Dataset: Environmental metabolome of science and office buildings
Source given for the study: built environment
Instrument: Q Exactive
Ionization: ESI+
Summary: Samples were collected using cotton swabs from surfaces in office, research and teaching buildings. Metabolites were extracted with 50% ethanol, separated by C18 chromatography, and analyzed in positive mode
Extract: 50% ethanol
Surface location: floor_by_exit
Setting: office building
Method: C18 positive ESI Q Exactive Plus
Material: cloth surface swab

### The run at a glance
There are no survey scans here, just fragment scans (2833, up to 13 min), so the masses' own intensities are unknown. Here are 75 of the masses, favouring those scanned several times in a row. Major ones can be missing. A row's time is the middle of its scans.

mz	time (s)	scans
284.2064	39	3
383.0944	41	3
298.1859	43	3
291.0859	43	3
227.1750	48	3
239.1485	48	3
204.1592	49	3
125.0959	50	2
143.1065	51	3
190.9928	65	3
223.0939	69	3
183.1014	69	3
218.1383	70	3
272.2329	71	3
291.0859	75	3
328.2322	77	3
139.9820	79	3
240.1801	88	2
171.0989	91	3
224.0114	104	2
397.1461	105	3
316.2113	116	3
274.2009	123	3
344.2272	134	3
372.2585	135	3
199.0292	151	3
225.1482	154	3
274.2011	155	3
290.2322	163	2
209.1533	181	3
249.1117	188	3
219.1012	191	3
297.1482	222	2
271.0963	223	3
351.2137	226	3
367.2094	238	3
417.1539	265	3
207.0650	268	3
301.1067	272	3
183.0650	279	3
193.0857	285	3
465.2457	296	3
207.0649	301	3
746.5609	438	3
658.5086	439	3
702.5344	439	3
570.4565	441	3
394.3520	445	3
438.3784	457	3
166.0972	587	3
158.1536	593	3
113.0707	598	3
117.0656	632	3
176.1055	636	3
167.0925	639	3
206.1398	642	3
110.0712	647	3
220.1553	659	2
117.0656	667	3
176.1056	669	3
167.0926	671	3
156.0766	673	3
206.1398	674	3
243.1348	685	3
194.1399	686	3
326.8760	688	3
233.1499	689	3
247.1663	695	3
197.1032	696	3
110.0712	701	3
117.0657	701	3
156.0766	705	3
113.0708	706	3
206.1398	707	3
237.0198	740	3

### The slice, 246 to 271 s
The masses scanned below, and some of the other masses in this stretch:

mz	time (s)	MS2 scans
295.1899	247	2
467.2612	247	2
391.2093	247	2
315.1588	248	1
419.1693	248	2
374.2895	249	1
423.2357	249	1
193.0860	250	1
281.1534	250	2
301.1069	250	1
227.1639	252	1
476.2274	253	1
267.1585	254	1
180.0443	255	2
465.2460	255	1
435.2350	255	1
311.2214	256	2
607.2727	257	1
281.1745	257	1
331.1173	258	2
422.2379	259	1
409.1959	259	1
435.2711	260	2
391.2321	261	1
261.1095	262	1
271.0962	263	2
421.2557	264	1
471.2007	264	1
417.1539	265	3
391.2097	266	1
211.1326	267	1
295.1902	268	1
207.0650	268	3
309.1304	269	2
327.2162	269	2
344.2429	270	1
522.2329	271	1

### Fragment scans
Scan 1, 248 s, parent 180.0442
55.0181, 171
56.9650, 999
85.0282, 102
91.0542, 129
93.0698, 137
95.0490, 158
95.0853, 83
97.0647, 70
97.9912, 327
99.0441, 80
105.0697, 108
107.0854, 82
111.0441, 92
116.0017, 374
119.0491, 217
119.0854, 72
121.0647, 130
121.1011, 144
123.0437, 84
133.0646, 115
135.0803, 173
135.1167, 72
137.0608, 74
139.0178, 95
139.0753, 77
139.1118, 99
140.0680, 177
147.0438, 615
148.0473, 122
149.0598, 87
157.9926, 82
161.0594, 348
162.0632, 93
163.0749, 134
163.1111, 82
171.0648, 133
By mass alone: 105.0697 C8H9+, 99.0441 C5H7O2+, 85.0282 C4H5O2+, 55.0181 C3H3O+. No confident formula. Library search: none.

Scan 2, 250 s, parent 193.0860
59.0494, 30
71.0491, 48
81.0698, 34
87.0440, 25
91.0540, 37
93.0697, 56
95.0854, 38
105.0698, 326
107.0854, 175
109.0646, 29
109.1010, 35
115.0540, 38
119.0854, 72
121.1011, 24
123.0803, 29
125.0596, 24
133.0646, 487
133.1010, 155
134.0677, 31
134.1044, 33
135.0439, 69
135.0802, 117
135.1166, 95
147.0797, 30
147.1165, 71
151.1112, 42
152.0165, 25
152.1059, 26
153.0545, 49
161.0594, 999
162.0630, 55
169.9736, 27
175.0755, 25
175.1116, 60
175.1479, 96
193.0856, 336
The ion is C11H13O3+.
Assigned peaks: m/z 71.0491 C4H7O+ (loss of C7H6O2) | m/z 93.0697 C7H9+ (loss of C4H4O3) | m/z 105.0698 C8H9+ (loss of C3H4O3) | m/z 107.0854 C8H11+ (loss of C3H2O3) | m/z 119.0854 C9H11+ (loss of C2H2O3) | m/z 133.0646 C9H9O+ (loss of C2H4O2) | m/z 135.0439 C8H7O2+ (loss of C3H6O) | m/z 135.0802 C9H11O+ (loss of C2H2O2) | m/z 153.0545 C8H9O3+ (loss of C3H4) | m/z 161.0594 C10H9O2+ (loss of CH4O) | m/z 193.0856 precursor

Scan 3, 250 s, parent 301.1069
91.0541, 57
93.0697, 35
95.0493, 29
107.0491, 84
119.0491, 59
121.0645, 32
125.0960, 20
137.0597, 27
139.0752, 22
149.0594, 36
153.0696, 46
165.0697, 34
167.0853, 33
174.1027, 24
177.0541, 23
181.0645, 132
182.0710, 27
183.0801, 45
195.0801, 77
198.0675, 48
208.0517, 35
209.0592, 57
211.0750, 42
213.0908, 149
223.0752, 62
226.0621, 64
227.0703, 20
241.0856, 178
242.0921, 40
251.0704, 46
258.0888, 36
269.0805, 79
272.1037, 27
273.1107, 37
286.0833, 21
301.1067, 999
Ion C17H17O5+, likely [M+H]+ of C17H16O5; structure open.
Assigned peaks: m/z 91.0541 C7H7+ | m/z 93.0697 C7H9+ | m/z 95.0493 C6H7O+ | m/z 107.0491 C7H7O+ (loss of C10H10O4) | m/z 119.0491 C8H7O+ (loss of C9H10O4) | m/z 121.0645 C8H9O+ (loss of C9H8O4) | m/z 137.0597 C8H9O2+ (loss of C9H8O3) | m/z 139.0752 C8H11O2+ (loss of C9H6O3) | m/z 149.0594 C9H9O2+ (loss of C8H8O3) | m/z 153.0696 C12H9+ (loss of C5H8O5) | m/z 165.0697 C13H9+ (loss of C4H8O5) | m/z 167.0853 C13H11+ (loss of C4H6O5) | m/z 174.1027 C12H14O+• | m/z 177.0541 C10H9O3+ (loss of C7H8O2) | m/z 181.0645 C13H9O+ (loss of C4H8O4) | m/z 183.0801 C13H11O+ (loss of C4H6O4) | m/z 195.0801 C14H11O+ (loss of C3H6O4) | m/z 198.0675 C13H10O2+• | m/z 208.0517 C14H8O2+• | m/z 209.0592 C14H9O2+ (loss of C3H8O3) | m/z 211.0750 C14H11O2+ (loss of C3H6O3) | m/z 213.0908 C14H13O2+ (loss of C3H4O3) | m/z 223.0752 C15H11O2+ (loss of C2H6O3) | m/z 226.0621 C14H10O3+• | m/z 227.0703 C14H11O3+ (loss of C3H6O2) | m/z 241.0856 C15H13O3+ (loss of C2H4O2) | m/z 251.0704 C16H11O3+ | m/z 258.0888 C15H14O4+• | m/z 269.0805 C16H13O4+ (loss of CH4O) | m/z 272.1037 C16H16O4+• | m/z 286.0833 C16H14O5+• | m/z 301.1067 precursor

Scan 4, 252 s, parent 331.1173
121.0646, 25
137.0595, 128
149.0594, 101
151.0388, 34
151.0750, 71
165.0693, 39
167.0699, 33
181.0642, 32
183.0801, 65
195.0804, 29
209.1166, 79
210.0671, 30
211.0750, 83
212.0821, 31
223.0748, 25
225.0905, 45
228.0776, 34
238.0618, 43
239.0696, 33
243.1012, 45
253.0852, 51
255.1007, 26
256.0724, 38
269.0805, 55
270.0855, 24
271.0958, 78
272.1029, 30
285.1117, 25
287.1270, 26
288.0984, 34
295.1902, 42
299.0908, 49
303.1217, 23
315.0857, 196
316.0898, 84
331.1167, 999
Ion C18H19O6+, likely [M+H]+ of C18H18O6; structure open.
Assigned peaks: m/z 121.0646 C8H9O+ | m/z 137.0595 C8H9O2+ (loss of C10H10O4) | m/z 149.0594 C9H9O2+ (loss of C9H10O4) | m/z 151.0388 C8H7O3+ (loss of C10H12O3) | m/z 151.0750 C9H11O2+ (loss of C9H8O4) | m/z 165.0693 C13H9+ (loss of C5H10O6) | m/z 167.0699 C9H11O3+ (loss of C9H8O3) | m/z 181.0642 C13H9O+ (loss of C5H10O5) | m/z 183.0801 C13H11O+ (loss of C5H8O5) | m/z 195.0804 C14H11O+ (loss of C4H8O5) | m/z 210.0671 C14H10O2+• | m/z 211.0750 C14H11O2+ (loss of C4H8O4) | m/z 212.0821 C14H12O2+• | m/z 223.0748 C15H11O2+ (loss of C3H8O4) | m/z 225.0905 C15H13O2+ (loss of C3H6O4) | m/z 228.0776 C14H12O3+• | m/z 238.0618 C15H10O3+• | m/z 239.0696 C15H11O3+ (loss of C3H8O3) | m/z 243.1012 C15H15O3+ (loss of C3H4O3) | m/z 253.0852 C16H13O3+ (loss of C2H6O3) | m/z 255.1007 C16H15O3+ (loss of C2H4O3) | m/z 256.0724 C15H12O4+• | m/z 269.0805 C16H13O4+ (loss of C2H6O2) | m/z 271.0958 C16H15O4+ (loss of C2H4O2) | m/z 285.1117 C17H17O4+ (loss of CH2O2) | m/z 287.1270 C17H19O4+ (loss of CO2) | m/z 288.0984 C16H16O5+• | m/z 299.0908 C17H15O5+ (loss of CH4O) | m/z 303.1217 C17H19O5+ (loss of CO) | m/z 315.0857 C17H15O6+ (loss of CH4) | m/z 331.1167 precursor

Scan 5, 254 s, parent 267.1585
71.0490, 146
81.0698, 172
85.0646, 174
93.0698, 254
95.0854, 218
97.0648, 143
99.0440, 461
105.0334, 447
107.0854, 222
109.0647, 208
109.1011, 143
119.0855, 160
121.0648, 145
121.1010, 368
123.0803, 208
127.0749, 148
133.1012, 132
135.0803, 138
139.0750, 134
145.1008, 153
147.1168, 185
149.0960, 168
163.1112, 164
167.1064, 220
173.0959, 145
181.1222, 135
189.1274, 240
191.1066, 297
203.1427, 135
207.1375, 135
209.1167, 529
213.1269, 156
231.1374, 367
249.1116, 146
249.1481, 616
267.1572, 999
The ion is C15H23O4+.
Assigned peaks: m/z 71.0490 C4H7O+ (loss of C11H16O3) | m/z 81.0698 C6H9+ (loss of C9H14O4) | m/z 85.0646 C5H9O+ (loss of C10H14O3) | m/z 93.0698 C7H9+ (loss of C8H14O4) | m/z 95.0854 C7H11+ (loss of C8H12O4) | m/z 97.0648 C6H9O+ (loss of C9H14O3) | m/z 99.0440 C5H7O2+ (loss of C10H16O2) | m/z 105.0334 C7H5O+ (loss of C8H18O3) | m/z 107.0854 C8H11+ (loss of C7H12O4) | m/z 109.0647 C7H9O+ (loss of C8H14O3) | m/z 109.1011 C8H13+ (loss of C7H10O4) | m/z 119.0855 C9H11+ (loss of C6H12O4) | m/z 121.0648 C8H9O+ (loss of C7H14O3) | m/z 121.1010 C9H13+ (loss of C6H10O4) | m/z 123.0803 C8H11O+ (loss of C7H12O3) | m/z 127.0749 C7H11O2+ (loss of C8H12O2) | m/z 133.1012 C10H13+ (loss of C5H10O4) | m/z 135.0803 C9H11O+ (loss of C6H12O3) | m/z 139.0750 C8H11O2+ (loss of C7H12O2) | m/z 145.1008 C11H13+ (loss of C4H10O4) | m/z 147.1168 C11H15+ (loss of C4H8O4) | m/z 149.0960 C10H13O+ (loss of C5H10O3) | m/z 163.1112 C11H15O+ (loss of C4H8O3) | m/z 167.1064 C10H15O2+ (loss of C5H8O2) | m/z 173.0959 C12H13O+ | m/z 181.1222 C11H17O2+ (loss of C4H6O2) | m/z 189.1274 C13H17O+ (loss of C2H6O3) | m/z 191.1066 C12H15O2+ (loss of C3H8O2) | m/z 203.1427 C14H19O+ (loss of CH2O2 + H2O) | m/z 207.1375 C13H19O2+ (loss of C2H4O2) | m/z 209.1167 C12H17O3+ (loss of C3H6O) | m/z 213.1269 C15H17O+ (loss of 3 H2O) | m/z 231.1374 C15H19O2+ (loss of 2 H2O) | m/z 249.1481 C15H21O3+ (loss of H2O) | m/z 267.1572 precursor

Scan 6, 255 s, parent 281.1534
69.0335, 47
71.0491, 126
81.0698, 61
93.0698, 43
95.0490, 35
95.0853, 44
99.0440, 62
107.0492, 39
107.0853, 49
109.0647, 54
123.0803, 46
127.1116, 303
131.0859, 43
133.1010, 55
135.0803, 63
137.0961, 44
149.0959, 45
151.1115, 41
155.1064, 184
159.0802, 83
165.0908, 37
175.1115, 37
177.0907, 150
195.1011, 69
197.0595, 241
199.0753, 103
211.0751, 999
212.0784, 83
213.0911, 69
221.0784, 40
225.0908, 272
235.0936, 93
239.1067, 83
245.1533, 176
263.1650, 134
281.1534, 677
The ion is C19H21O2+.
Assigned peaks: m/z 69.0335 C4H5O+ | m/z 71.0491 C4H7O+ | m/z 81.0698 C6H9+ | m/z 93.0698 C7H9+ (loss of C12H12O2) | m/z 95.0853 C7H11+ (loss of C12H10O2) | m/z 99.0440 C5H7O2+ (loss of C14H14) | m/z 107.0853 C8H11+ (loss of C11H10O2) | m/z 109.0647 C7H9O+ (loss of C12H12O) | m/z 123.0803 C8H11O+ (loss of C11H10O) | m/z 127.1116 C8H15O+ (loss of C11H6O) | m/z 131.0859 C10H11+ (loss of C9H10O2) | m/z 133.1010 C10H13+ (loss of C9H8O2) | m/z 135.0803 C9H11O+ (loss of C10H10O) | m/z 137.0961 C9H13O+ (loss of C10H8O) | m/z 149.0959 C10H13O+ (loss of C9H8O) | m/z 151.1115 C10H15O+ (loss of C9H6O) | m/z 155.1064 C9H15O2+ (loss of C10H6) | m/z 159.0802 C11H11O+ (loss of C8H10O) | m/z 177.0907 C11H13O2+ (loss of C8H8) | m/z 197.0595 C13H9O2+ (loss of C6H12) | m/z 199.0753 C13H11O2+ (loss of C6H10) | m/z 211.0751 C14H11O2+ (loss of C5H10) | m/z 213.0911 C14H13O2+ (loss of C5H8) | m/z 225.0908 C15H13O2+ (loss of C4H8) | m/z 239.1067 C16H15O2+ (loss of C3H6) | m/z 281.1534 precursor

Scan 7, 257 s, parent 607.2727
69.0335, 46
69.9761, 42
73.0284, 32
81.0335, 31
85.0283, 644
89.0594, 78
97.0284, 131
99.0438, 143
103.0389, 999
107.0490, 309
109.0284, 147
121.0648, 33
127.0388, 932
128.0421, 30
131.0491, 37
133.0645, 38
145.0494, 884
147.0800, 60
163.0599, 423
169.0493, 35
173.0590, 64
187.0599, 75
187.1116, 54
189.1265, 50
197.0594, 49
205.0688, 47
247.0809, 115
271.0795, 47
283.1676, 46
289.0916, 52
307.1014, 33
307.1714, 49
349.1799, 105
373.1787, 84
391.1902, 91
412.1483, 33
Ion C31H43O12+, likely [M+H]+ of C31H42O12; structure open.
Assigned peaks: m/z 69.0335 C4H5O+ | m/z 85.0283 C4H5O2+ | m/z 89.0594 C4H9O2+ | m/z 97.0284 C5H5O2+ | m/z 99.0438 C5H7O2+ | m/z 103.0389 C4H7O3+ | m/z 107.0490 C7H7O+ | m/z 109.0284 C6H5O2+ | m/z 127.0388 C6H7O3+ | m/z 145.0494 C6H9O4+ | m/z 147.0800 C10H11O+ | m/z 163.0599 C6H11O5+ | m/z 173.0590 C11H9O2+ | m/z 187.0599 C8H11O5+ | m/z 187.1116 C13H15O+ | m/z 189.1265 C13H17O+ | m/z 197.0594 C13H9O2+ | m/z 247.0809 C10H15O7+ | m/z 289.0916 C12H17O8+ | m/z 349.1799 C23H25O3+
Possible structures for C31H42O12 [M+H]+ (probability): CC(O)(CC(=O)O)CC(=O)OCC1OC(OC(CCCCc2ccc(O)cc2)CCc2ccc(O)cc2)C(O)C(O)C1O (in silico) 0.13 | something else 0.87

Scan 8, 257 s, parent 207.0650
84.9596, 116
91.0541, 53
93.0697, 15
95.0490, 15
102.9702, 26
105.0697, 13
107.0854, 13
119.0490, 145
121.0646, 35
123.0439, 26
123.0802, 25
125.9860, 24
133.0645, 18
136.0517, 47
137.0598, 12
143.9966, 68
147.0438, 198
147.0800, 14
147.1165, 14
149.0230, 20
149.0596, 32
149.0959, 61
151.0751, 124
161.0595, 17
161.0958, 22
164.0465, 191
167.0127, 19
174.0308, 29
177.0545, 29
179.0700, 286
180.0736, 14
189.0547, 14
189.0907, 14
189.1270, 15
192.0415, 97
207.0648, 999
The ion is C11H11O4+.
Assigned peaks: m/z 91.0541 C7H7+ (loss of C4H4O4) | m/z 93.0697 C7H9+ (loss of C4H2O4) | m/z 95.0490 C6H7O+ (loss of C5H4O3) | m/z 105.0697 C8H9+ (loss of C3H2O4) | m/z 107.0854 C8H11+ (loss of C3O4) | m/z 119.0490 C8H7O+ (loss of C3H4O3) | m/z 121.0646 C8H9O+ (loss of C3H2O3) | m/z 123.0439 C7H7O2+ (loss of C4H4O2) | m/z 123.0802 C8H11O+ (loss of C3O3) | m/z 133.0645 C9H9O+ (loss of C2H2O3) | m/z 136.0517 C8H8O2+• | m/z 137.0598 C8H9O2+ (loss of C3H2O2) | m/z 147.0438 C9H7O2+ (loss of C2H4O2) | m/z 149.0230 C8H5O3+ (loss of C3H6O) | m/z 149.0596 C9H9O2+ (loss of C2H2O2) | m/z 151.0751 C9H11O2+ (loss of C2O2) | m/z 161.0595 C10H9O2+ (loss of CH2O2) | m/z 164.0465 C9H8O3+• | m/z 174.0308 C10H6O3+• | m/z 177.0545 C10H9O3+ (loss of CH2O) | m/z 179.0700 C10H11O3+ (loss of CO) | m/z 189.0547 C11H9O3+ (loss of H2O) | m/z 192.0415 C10H8O4+• | m/z 207.0648 precursor

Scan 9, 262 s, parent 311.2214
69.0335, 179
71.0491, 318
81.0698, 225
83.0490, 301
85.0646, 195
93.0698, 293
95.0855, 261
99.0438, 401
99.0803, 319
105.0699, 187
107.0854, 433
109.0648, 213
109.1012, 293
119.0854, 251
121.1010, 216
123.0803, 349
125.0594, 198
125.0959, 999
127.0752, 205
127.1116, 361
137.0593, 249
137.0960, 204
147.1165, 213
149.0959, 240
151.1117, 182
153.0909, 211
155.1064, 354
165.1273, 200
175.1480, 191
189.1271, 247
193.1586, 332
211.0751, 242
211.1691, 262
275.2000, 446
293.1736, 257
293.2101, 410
The ion is C18H31O4+.
Assigned peaks: m/z 69.0335 C4H5O+ | m/z 71.0491 C4H7O+ | m/z 81.0698 C6H9+ | m/z 83.0490 C5H7O+ | m/z 85.0646 C5H9O+ | m/z 93.0698 C7H9+ | m/z 95.0855 C7H11+ | m/z 99.0438 C5H7O2+ | m/z 99.0803 C6H11O+ | m/z 105.0699 C8H9+ | m/z 107.0854 C8H11+ | m/z 109.0648 C7H9O+ | m/z 109.1012 C8H13+ | m/z 119.0854 C9H11+ (loss of C9H20O4) | m/z 121.1010 C9H13+ (loss of C9H18O4) | m/z 123.0803 C8H11O+ (loss of C10H20O3) | m/z 125.0594 C7H9O2+ (loss of C11H22O2) | m/z 125.0959 C8H13O+ (loss of C10H18O3) | m/z 127.0752 C7H11O2+ (loss of C11H20O2) | m/z 127.1116 C8H15O+ (loss of C10H16O3) | m/z 137.0593 C8H9O2+ (loss of C10H22O2) | m/z 137.0960 C9H13O+ (loss of C9H18O3) | m/z 147.1165 C11H15+ (loss of C7H16O4) | m/z 149.0959 C10H13O+ (loss of C8H18O3) | m/z 151.1117 C10H15O+ (loss of C8H16O3) | m/z 153.0909 C9H13O2+ (loss of C9H18O2) | m/z 155.1064 C9H15O2+ (loss of C9H16O2) | m/z 165.1273 C11H17O+ (loss of C7H14O3) | m/z 175.1480 C13H19+ (loss of C5H12O4) | m/z 193.1586 C13H21O+ (loss of C5H10O3) | m/z 211.1691 C13H23O2+ (loss of C5H8O2) | m/z 275.2000 C18H27O2+ (loss of 2 H2O) | m/z 293.2101 C18H29O3+ (loss of H2O)

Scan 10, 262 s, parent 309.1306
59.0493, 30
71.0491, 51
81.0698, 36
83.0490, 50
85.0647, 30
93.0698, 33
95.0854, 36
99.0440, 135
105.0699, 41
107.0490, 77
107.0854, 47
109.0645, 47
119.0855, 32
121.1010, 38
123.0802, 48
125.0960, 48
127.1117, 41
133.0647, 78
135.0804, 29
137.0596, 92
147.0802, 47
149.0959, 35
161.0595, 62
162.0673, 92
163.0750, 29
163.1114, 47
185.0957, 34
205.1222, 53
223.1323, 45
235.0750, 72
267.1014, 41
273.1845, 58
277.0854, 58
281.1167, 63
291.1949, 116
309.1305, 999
The ion is C14H22NaO6+. This ion alone may not settle the call.
Assigned peaks: m/z 59.0493 C3H7O+ | m/z 71.0491 C4H7O+ | m/z 81.0698 C6H9+ | m/z 83.0490 C5H7O+ | m/z 85.0647 C5H9O+ | m/z 93.0698 C7H9+ | m/z 95.0854 C7H11+ | m/z 99.0440 C5H7O2+ | m/z 105.0699 C8H9+ | m/z 107.0490 C7H7O+ | m/z 107.0854 C8H11+ | m/z 109.0645 C7H9O+ | m/z 119.0855 C9H11+ (loss of C5H11NaO6) | m/z 121.1010 C9H13+ (loss of C5H9NaO6) | m/z 123.0802 C8H11O+ (loss of C6H11NaO5) | m/z 125.0960 C8H13O+ (loss of C6H9NaO5) | m/z 127.1117 C8H15O+ (loss of C6H7NaO5) | m/z 133.0647 C9H9O+ | m/z 135.0804 C9H11O+ (loss of C5H11NaO5) | m/z 137.0596 C8H9O2+ (loss of C6H13NaO4) | m/z 147.0802 C10H11O+ | m/z 149.0959 C10H13O+ (loss of C4H9NaO5) | m/z 161.0595 C10H9O2+ | m/z 162.0673 C10H10O2+• | m/z 163.0750 C10H11O2+ | m/z 163.1114 C11H15O+ (loss of C3H7NaO5) | m/z 185.0957 C13H13O+ | m/z 205.1222 C13H17O2+ | m/z 223.1323 C13H19O3+ (loss of CH3NaO3) | m/z 309.1305 precursor

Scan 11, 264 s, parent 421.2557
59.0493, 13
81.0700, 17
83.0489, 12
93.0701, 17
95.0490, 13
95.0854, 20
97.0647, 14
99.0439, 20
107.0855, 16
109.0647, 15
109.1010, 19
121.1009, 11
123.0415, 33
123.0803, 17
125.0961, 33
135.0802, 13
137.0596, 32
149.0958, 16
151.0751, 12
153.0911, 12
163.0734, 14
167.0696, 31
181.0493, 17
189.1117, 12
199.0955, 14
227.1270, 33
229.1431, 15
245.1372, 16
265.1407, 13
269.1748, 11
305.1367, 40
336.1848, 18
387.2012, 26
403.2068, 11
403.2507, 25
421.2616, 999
By mass alone: 153.0911 C9H13O2+, 151.0751 C9H11O2+, 149.0958 C10H13O+, 137.0596 C8H9O2+, 135.0802 C9H11O+, 125.0961 C8H13O+, 123.0803 C8H11O+, 121.1009 C9H13+, 109.1010 C8H13+, 109.0647 C7H9O+, 107.0855 C8H11+, 99.0439 C5H7O2+, 97.0647 C6H9O+, 95.0854 C7H11+, 95.0490 C6H7O+, 93.0701 C7H9+, 83.0489 C5H7O+, 81.0700 C6H9+, 59.0493 C3H7O+. No confident formula. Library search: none.

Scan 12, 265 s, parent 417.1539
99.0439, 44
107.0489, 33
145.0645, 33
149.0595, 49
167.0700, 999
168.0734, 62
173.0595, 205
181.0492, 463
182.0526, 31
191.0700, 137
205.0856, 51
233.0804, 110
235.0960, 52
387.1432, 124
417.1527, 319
The ion is C22H25O8+.
Assigned peaks: m/z 99.0439 C5H7O2+ | m/z 149.0595 C9H9O2+ | m/z 167.0700 C9H11O3+ | m/z 173.0595 C11H9O2+ | m/z 181.0492 C9H9O4+ | m/z 191.0700 C11H11O3+ | m/z 205.0856 C12H13O3+ | m/z 233.0804 C13H13O4+ (loss of C9H12O4) | m/z 235.0960 C13H15O4+ (loss of C9H10O4) | m/z 387.1432 C21H23O7+ (loss of CH2O) | m/z 417.1527 precursor

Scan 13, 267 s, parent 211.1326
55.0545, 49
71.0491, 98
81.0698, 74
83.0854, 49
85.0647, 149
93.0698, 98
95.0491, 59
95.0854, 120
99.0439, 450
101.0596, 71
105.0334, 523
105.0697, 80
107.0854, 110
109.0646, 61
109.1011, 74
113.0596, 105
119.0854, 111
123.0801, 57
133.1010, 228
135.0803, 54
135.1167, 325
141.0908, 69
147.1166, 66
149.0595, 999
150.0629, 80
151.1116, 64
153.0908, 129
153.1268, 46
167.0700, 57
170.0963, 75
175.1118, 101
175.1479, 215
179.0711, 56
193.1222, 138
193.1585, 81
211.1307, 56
The ion is C12H19O3+.
Assigned peaks: m/z 55.0545 C4H7+ (loss of C8H12O3) | m/z 71.0491 C4H7O+ (loss of C8H12O2) | m/z 81.0698 C6H9+ (loss of C6H10O3) | m/z 83.0854 C6H11+ (loss of C6H8O3) | m/z 85.0647 C5H9O+ (loss of C7H10O2) | m/z 93.0698 C7H9+ (loss of C5H10O3) | m/z 95.0491 C6H7O+ (loss of C6H12O2) | m/z 95.0854 C7H11+ (loss of C5H8O3) | m/z 99.0439 C5H7O2+ (loss of C7H12O) | m/z 101.0596 C5H9O2+ (loss of C7H10O) | m/z 105.0334 C7H5O+ | m/z 105.0697 C8H9+ (loss of C4H10O3) | m/z 107.0854 C8H11+ (loss of C4H8O3) | m/z 109.0646 C7H9O+ (loss of C5H10O2) | m/z 109.1011 C8H13+ (loss of C4H6O3) | m/z 113.0596 C6H9O2+ (loss of C6H10O) | m/z 119.0854 C9H11+ (loss of C3H8O3) | m/z 123.0801 C8H11O+ (loss of C4H8O2) | m/z 133.1010 C10H13+ (loss of C2H6O3) | m/z 135.0803 C9H11O+ (loss of C3H8O2) | m/z 135.1167 C10H15+ (loss of C2H4O3) | m/z 141.0908 C8H13O2+ (loss of C4H6O) | m/z 147.1166 C11H15+ (loss of CH2O2 + H2O) | m/z 149.0595 C9H9O2+ | m/z 151.1116 C10H15O+ (loss of C2H4O2) | m/z 153.0908 C9H13O2+ (loss of C3H6O) | m/z 153.1268 C10H17O+ (loss of C2H2O2) | m/z 167.0700 C9H11O3+ (loss of C3H8) | m/z 175.1118 C12H15O+ (loss of 2 H2O) | m/z 193.1222 C12H17O2+ (loss of H2O) | m/z 211.1307 precursor

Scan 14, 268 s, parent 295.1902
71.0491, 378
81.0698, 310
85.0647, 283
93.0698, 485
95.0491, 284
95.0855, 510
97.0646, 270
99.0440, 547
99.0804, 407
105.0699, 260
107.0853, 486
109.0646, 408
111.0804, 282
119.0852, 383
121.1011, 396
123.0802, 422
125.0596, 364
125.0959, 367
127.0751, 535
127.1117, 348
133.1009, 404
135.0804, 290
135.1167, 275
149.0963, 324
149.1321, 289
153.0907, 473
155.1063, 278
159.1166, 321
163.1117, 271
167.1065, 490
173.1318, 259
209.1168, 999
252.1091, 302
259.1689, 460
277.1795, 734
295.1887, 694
Ion C17H27O4+, likely [M+H]+ of C17H26O4; structure open.
Assigned peaks: m/z 71.0491 C4H7O+ | m/z 81.0698 C6H9+ | m/z 85.0647 C5H9O+ | m/z 93.0698 C7H9+ | m/z 95.0491 C6H7O+ | m/z 95.0855 C7H11+ | m/z 97.0646 C6H9O+ (loss of C11H18O3) | m/z 99.0440 C5H7O2+ (loss of C12H20O2) | m/z 99.0804 C6H11O+ (loss of C11H16O3) | m/z 105.0699 C8H9+ (loss of C9H18O4) | m/z 107.0853 C8H11+ (loss of C9H16O4) | m/z 109.0646 C7H9O+ (loss of C10H18O3) | m/z 111.0804 C7H11O+ (loss of C10H16O3) | m/z 119.0852 C9H11+ (loss of C8H16O4) | m/z 121.1011 C9H13+ (loss of C8H14O4) | m/z 123.0802 C8H11O+ (loss of C9H16O3) | m/z 125.0596 C7H9O2+ (loss of C10H18O2) | m/z 125.0959 C8H13O+ (loss of C9H14O3) | m/z 127.0751 C7H11O2+ (loss of C10H16O2) | m/z 127.1117 C8H15O+ (loss of C9H12O3) | m/z 133.1009 C10H13+ (loss of C7H14O4) | m/z 135.0804 C9H11O+ (loss of C8H16O3) | m/z 135.1167 C10H15+ (loss of C7H12O4) | m/z 149.0963 C10H13O+ (loss of C7H14O3) | m/z 149.1321 C11H17+ (loss of C6H10O4) | m/z 153.0907 C9H13O2+ (loss of C8H14O2) | m/z 155.1063 C9H15O2+ (loss of C8H12O2) | m/z 159.1166 C12H15+ (loss of C5H12O4) | m/z 163.1117 C11H15O+ (loss of C6H12O3) | m/z 167.1065 C10H15O2+ (loss of C7H12O2) | m/z 173.1318 C13H17+ (loss of C4H10O4) | m/z 209.1168 C12H17O3+ (loss of C5H10O) | m/z 259.1689 C17H23O2+ (loss of 2 H2O) | m/z 277.1795 C17H25O3+ (loss of H2O) | m/z 295.1887 precursor

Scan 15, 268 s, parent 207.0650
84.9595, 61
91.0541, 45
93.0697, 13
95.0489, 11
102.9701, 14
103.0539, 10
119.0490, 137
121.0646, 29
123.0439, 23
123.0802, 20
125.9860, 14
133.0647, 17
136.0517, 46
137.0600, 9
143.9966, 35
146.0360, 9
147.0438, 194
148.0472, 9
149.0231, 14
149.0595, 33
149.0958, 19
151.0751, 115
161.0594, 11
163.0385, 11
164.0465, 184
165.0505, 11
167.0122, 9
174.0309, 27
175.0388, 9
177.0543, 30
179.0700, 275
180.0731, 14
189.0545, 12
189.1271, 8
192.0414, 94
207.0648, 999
Ion C11H11O4+, likely [M+H]+ of C11H10O4; structure open.
Assigned peaks: m/z 91.0541 C7H7+ (loss of C4H4O4) | m/z 93.0697 C7H9+ (loss of C4H2O4) | m/z 119.0490 C8H7O+ (loss of C3H4O3) | m/z 121.0646 C8H9O+ (loss of C3H2O3) | m/z 123.0439 C7H7O2+ (loss of C4H4O2) | m/z 123.0802 C8H11O+ (loss of C3O3) | m/z 133.0647 C9H9O+ (loss of C2H2O3) | m/z 136.0517 C8H8O2+• | m/z 147.0438 C9H7O2+ (loss of C2H4O2) | m/z 149.0231 C8H5O3+ (loss of C3H6O) | m/z 149.0595 C9H9O2+ (loss of C2H2O2) | m/z 151.0751 C9H11O2+ (loss of C2O2) | m/z 164.0465 C9H8O3+• | m/z 177.0543 C10H9O3+ (loss of CH2O) | m/z 179.0700 C10H11O3+ (loss of CO) | m/z 189.0545 C11H9O3+ (loss of H2O) | m/z 192.0414 C10H8O4+• | m/z 207.0648 precursor

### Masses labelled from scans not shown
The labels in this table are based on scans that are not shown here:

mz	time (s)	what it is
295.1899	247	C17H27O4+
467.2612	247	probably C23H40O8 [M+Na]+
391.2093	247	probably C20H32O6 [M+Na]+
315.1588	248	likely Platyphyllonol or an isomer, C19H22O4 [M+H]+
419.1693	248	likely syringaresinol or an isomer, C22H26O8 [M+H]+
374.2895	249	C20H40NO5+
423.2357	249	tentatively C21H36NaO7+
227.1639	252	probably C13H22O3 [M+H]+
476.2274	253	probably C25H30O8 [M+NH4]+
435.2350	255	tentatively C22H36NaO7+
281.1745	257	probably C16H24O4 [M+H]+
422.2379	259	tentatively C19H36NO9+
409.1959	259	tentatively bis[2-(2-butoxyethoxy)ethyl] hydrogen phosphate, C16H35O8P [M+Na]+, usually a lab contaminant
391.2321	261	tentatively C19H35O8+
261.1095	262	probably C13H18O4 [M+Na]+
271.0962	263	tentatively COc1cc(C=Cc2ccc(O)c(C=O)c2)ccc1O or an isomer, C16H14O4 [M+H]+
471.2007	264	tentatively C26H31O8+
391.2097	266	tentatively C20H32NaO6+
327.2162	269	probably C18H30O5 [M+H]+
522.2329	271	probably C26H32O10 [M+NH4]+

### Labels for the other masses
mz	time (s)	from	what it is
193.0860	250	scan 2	C11H13O3+
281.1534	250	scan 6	C19H21O2+
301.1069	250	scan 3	probably C17H16O5 [M+H]+
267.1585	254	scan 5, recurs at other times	C15H23O4+ (perhaps background, or a peak's tail)
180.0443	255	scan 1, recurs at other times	not assigned (perhaps background, or a peak's tail)
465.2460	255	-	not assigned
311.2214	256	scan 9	C18H31O4+
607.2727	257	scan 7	probably C31H42O12 [M+H]+
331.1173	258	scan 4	probably C18H18O6 [M+H]+
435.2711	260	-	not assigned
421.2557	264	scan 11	not assigned
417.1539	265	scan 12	C22H25O8+
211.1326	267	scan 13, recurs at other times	C12H19O3+ (perhaps background, or a peak's tail)
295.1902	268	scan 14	probably C17H26O4 [M+H]+
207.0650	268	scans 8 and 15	probably C11H10O4 [M+H]+
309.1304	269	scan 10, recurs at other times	probably C14H22NaO6+ (perhaps background, or a peak's tail)
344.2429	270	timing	probably [M+NH4]+ of the molecule that gives 327.2162 (C18H30O5)

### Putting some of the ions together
- At 269 s, 2 masses probably come from one molecule, C18H30O5: 327.2162 [M+H]+ and 344.2429 [M+NH4]+.